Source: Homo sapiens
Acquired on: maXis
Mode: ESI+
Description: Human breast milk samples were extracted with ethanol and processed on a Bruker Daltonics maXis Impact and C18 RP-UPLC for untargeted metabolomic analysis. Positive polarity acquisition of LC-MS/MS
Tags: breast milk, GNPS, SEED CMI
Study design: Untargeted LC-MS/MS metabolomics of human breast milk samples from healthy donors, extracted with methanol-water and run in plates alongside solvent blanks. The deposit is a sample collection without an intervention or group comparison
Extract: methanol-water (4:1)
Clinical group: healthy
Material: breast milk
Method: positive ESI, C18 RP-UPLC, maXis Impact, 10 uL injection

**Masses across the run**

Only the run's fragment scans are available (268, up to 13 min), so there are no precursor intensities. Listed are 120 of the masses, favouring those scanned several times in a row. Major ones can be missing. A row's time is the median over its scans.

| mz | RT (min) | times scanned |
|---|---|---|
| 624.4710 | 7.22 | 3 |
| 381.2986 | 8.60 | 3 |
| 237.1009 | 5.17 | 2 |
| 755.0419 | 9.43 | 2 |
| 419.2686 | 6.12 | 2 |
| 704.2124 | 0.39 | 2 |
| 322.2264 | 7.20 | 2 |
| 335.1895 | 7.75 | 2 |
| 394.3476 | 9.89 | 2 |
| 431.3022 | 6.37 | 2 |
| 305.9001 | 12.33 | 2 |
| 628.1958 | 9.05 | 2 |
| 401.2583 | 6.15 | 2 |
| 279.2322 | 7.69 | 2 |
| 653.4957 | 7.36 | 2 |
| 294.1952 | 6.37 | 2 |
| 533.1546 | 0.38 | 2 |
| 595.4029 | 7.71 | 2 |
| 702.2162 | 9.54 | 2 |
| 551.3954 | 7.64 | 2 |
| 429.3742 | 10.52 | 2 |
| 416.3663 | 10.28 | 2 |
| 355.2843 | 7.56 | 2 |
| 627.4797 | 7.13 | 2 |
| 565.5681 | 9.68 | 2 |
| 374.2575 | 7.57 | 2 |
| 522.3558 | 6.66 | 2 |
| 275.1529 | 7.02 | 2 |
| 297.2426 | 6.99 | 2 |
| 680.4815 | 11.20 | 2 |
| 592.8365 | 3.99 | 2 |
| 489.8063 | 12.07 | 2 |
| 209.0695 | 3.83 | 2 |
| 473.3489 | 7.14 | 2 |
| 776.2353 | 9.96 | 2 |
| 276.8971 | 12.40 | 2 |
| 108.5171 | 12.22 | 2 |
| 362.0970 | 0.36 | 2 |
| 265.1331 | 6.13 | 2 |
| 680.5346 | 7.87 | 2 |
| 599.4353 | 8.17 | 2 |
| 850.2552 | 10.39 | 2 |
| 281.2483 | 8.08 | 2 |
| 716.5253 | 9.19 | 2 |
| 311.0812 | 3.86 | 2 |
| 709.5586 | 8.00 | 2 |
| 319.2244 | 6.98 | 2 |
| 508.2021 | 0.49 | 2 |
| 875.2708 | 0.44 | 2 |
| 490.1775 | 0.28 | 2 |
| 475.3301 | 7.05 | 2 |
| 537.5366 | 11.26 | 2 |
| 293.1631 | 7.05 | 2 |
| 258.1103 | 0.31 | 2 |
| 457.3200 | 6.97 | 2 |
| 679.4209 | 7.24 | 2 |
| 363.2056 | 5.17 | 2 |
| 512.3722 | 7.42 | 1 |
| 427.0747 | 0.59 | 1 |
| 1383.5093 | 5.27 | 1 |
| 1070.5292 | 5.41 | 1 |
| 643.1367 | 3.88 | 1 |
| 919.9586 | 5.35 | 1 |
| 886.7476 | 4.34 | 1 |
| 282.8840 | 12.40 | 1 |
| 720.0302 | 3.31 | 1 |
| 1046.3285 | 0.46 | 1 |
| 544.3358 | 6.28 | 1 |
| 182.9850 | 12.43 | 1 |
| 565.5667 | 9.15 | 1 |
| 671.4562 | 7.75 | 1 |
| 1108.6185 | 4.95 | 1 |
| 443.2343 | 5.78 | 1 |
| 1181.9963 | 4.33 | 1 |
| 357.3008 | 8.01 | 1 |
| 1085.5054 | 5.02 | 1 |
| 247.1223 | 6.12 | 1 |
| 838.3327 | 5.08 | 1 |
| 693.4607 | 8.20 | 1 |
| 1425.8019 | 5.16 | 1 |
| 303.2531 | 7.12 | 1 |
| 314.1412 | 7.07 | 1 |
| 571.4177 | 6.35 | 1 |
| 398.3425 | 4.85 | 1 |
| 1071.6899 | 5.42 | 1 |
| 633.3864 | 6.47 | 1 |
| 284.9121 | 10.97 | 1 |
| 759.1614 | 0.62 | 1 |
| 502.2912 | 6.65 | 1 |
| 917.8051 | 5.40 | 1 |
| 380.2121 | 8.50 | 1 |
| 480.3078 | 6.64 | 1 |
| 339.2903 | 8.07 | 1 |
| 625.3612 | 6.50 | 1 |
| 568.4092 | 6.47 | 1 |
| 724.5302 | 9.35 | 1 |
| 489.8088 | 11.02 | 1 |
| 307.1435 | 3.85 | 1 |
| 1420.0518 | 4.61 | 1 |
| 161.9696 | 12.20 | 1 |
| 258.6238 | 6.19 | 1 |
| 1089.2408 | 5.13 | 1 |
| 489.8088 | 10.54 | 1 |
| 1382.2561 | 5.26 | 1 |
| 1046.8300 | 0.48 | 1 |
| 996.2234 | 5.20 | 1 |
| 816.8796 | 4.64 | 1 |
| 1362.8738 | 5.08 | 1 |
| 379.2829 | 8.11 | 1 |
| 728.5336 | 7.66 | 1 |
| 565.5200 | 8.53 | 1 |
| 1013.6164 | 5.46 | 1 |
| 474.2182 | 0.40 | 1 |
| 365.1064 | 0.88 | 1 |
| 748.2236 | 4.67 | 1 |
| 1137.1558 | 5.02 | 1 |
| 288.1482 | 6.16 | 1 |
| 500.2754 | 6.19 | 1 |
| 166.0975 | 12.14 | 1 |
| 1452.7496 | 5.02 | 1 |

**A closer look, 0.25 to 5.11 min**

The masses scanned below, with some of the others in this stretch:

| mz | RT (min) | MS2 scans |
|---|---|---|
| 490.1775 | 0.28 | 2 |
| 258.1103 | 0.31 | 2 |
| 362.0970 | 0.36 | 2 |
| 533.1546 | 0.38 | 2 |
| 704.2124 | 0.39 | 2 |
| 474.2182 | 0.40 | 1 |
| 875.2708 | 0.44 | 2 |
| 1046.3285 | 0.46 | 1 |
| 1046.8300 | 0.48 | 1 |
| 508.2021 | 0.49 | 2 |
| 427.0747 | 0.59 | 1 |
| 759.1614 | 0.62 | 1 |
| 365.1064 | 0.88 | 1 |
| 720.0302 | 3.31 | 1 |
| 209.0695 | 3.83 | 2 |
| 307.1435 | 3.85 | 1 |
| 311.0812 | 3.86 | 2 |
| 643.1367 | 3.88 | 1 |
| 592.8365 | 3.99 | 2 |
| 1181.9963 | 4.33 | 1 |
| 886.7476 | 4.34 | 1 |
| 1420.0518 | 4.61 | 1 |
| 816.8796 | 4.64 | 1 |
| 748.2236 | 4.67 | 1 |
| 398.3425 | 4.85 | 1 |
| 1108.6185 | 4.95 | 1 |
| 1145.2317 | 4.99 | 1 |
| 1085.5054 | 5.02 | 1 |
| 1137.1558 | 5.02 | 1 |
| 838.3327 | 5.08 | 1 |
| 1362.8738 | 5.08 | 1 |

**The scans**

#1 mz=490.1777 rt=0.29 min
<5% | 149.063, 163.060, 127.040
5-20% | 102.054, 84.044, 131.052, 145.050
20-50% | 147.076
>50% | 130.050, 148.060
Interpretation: Likely magnesium adduct ion: MgC17H30N4O11+.

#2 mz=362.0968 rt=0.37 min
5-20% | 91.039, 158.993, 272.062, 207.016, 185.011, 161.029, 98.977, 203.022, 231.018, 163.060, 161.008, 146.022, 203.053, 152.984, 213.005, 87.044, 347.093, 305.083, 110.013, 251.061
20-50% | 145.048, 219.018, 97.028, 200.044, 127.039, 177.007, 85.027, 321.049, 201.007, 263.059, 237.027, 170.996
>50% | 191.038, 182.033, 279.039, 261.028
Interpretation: Precursor loses C6H10O5 to 200.044, C6H12O6 to 182.033. Fragments with one fitting formula: 127.039 C6H7O3+, 91.039 C3H7O3+, 87.044 C4H7O2+.

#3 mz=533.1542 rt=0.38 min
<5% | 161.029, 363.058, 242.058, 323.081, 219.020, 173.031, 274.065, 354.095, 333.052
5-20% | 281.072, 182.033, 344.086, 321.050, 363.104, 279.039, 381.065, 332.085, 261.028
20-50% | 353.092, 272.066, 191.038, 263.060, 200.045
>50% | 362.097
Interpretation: Precursor loses C6H12O6 to 353.092. Formula candidates: C20H29N4O11S+ 0.09.

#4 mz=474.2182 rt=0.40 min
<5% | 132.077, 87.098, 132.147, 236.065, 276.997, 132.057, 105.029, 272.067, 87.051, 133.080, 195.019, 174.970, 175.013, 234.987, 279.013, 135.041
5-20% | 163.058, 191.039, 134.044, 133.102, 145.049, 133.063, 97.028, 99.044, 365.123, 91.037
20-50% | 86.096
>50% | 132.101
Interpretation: Fragments with one fitting formula: 99.044 C5H7O2+, 86.096 C5H12N+. Commonly read as 86.096 (leucine or isoleucine immonium), though other structures fit.

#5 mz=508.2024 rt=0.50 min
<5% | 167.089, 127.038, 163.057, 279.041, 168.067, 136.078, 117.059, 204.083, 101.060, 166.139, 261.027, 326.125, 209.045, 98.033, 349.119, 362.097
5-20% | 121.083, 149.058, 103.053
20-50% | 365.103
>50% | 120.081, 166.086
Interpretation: Fragments with one fitting formula: 120.081 C8H10N+, 103.053 C8H7+. Commonly read as 120.081 (phenylalanine immonium), though other structures fit.

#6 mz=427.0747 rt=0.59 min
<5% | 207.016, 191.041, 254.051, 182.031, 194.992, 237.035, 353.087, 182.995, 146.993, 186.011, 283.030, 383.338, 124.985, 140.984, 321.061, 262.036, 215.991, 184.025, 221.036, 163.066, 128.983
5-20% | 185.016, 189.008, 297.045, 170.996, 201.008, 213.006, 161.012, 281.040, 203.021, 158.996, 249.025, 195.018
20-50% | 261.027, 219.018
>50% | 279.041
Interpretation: Formula candidates: C16H19N4O6S2+ 0.16.

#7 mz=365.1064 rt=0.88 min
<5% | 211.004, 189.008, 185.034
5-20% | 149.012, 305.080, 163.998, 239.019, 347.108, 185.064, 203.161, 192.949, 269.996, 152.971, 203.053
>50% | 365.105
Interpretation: Precursor loses C6H10O5 to 203.053. Ion formula probably C12H22NaO11+. A better scan would help confirm this.

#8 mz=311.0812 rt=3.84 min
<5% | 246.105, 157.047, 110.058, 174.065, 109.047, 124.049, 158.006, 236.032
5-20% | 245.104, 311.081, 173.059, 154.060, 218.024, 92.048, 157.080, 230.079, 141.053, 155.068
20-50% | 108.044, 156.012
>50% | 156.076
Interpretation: Assigned ions: 156.076 C6H10N3O2+, 156.012 C6H6NO2S+, 154.060 C6H8N3O2+, 108.044 C6H6NO+. Likely Sulfadimethoxine, COc1cc(NS(=O)(=O)c2ccc(N)cc2)nc(OC)n1 (C12H14N4O4S, [M+H]+). Likely class: Benzene and substituted derivatives.
Ranked candidates for C12H14N4O4S [M+H]+: 78% Sulfadimethoxine, COc1cc(NS(=O)(=O)c2ccc(N)cc2)nc(OC)n1; 9% sulphamoprine, COc1cc(OC)nc(NS(=O)(=O)c2ccc(N)cc2)n1; 5% Sulfadoxine, COc1ncnc(NS(=O)(=O)c2ccc(N)cc2)c1OC; 8% not listed

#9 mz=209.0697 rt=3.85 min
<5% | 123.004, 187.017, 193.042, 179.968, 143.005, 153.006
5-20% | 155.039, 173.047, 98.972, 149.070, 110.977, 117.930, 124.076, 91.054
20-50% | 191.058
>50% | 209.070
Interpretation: Precursor loses H2O to 191.058, 3 H2O to 155.039, C4H8 to 153.006. Fragments with one fitting formula: 91.054 C7H7+. Commonly read as 91.054 (benzyl or tropylium), though other structures fit.

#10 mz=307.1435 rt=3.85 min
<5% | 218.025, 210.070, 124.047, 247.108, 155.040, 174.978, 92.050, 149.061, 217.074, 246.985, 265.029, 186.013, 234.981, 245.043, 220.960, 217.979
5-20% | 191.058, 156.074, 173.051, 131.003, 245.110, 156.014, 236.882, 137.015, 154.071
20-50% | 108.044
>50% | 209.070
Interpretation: Fragments: 209.070 C13H9N2O+, 108.044 C6H6NO+. Ion formula probably C19H19N2O2+.
Ranked candidates for C19H20N2O3 [M+H-H2O]+: 11% Oxyphenbutazone, CCCCC1C(=O)N(c2ccccc2)N(c2ccc(O)cc2)C1=O; 89% not listed

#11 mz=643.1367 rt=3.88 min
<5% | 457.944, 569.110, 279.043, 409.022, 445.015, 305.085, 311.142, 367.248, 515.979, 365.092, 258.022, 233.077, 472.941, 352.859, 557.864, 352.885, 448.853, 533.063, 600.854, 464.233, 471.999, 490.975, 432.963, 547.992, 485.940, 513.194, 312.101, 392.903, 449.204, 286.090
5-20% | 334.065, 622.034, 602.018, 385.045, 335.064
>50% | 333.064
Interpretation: Elutes with scan 8, and together they fit one molecule, C12H14N4O4S, as [M+H]+ there and [2M+Na]+ here. So this ion is probably C24H28N8NaO8S2+.

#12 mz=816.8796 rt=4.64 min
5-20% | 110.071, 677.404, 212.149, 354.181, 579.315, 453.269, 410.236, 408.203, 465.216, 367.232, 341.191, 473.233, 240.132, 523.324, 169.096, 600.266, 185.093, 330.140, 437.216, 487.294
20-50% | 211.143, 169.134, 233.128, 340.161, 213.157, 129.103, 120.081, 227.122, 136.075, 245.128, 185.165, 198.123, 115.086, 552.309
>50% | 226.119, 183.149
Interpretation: Fragments with one fitting formula: 169.134 C9H17N2O+, 136.075 C8H10NO+, 115.086 C5H11N2O+, 110.071 C5H8N3+. Commonly read as 136.075 (tyrosine immonium), 110.071 (histidine immonium), though other structures fit.

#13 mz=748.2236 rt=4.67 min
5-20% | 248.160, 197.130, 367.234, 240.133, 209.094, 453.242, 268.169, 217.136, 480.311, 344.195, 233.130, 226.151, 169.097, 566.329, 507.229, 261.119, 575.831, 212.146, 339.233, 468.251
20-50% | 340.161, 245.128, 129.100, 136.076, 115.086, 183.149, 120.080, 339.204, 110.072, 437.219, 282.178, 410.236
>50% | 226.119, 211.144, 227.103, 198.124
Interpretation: Fragments with one fitting formula: 169.097 C8H13N2O2+, 136.076 C8H10NO+, 120.080 C8H10N+, 115.086 C5H11N2O+. Commonly read as 136.076 (tyrosine immonium), 120.080 (phenylalanine immonium), though other structures fit.

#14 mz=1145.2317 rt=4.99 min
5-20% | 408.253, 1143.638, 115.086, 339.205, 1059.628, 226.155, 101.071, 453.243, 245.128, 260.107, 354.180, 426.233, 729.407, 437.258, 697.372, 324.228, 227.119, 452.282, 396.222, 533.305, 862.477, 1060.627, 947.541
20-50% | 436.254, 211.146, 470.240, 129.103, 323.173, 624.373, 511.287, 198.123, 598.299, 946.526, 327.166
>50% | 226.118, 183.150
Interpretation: Fragments with one fitting formula: 115.086 C5H11N2O+, 101.071 C4H9N2O+.

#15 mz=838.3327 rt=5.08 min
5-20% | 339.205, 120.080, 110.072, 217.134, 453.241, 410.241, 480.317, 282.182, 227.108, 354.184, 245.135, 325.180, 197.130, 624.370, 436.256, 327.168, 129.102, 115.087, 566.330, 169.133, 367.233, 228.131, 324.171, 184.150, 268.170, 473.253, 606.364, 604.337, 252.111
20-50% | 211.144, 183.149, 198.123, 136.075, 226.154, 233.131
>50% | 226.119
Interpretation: Fragments with one fitting formula: 120.080 C8H10N+, 115.087 C5H11N2O+. Commonly read as 120.080 (phenylalanine immonium), though other structures fit.

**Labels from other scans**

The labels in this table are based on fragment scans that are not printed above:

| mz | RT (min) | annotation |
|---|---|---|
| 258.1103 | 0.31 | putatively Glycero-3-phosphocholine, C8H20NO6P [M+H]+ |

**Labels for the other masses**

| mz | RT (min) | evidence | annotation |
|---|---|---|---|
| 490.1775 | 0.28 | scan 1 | probably a magnesium adduct ion |
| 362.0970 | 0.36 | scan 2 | unknown |
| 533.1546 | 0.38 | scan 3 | unknown |
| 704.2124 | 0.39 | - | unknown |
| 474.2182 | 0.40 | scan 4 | unknown |
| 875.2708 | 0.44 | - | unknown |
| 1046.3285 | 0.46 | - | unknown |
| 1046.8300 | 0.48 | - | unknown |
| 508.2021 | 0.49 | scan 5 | unknown |
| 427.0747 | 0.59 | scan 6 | unknown |
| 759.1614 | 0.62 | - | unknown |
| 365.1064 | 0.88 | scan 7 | tentatively C12H22NaO11+ |
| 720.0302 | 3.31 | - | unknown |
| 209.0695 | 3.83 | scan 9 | unknown |
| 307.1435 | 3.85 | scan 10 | tentatively C19H19N2O2+ |
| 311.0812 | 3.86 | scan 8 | likely Sulfadimethoxine, C12H14N4O4S [M+H]+, often an added standard |
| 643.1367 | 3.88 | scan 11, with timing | probably [2M+Na]+ of the molecule that gives 311.0812 (likely Sulfadimethoxine), often an added standard |
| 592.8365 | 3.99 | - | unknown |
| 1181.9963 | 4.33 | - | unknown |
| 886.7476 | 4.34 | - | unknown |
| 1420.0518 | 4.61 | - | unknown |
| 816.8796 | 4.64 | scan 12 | unknown |
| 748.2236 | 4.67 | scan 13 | unknown |
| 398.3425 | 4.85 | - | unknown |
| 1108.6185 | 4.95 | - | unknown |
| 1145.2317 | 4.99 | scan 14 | unknown |
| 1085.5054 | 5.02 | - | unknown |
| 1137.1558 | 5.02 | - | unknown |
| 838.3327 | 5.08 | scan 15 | unknown |
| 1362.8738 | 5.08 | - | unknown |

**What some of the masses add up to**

- At 3.86 min, 2 masses probably come from one molecule, likely Sulfadimethoxine (C12H14N4O4S), often an added standard: 311.0812 [M+H]+ and 643.1367 [2M+Na]+.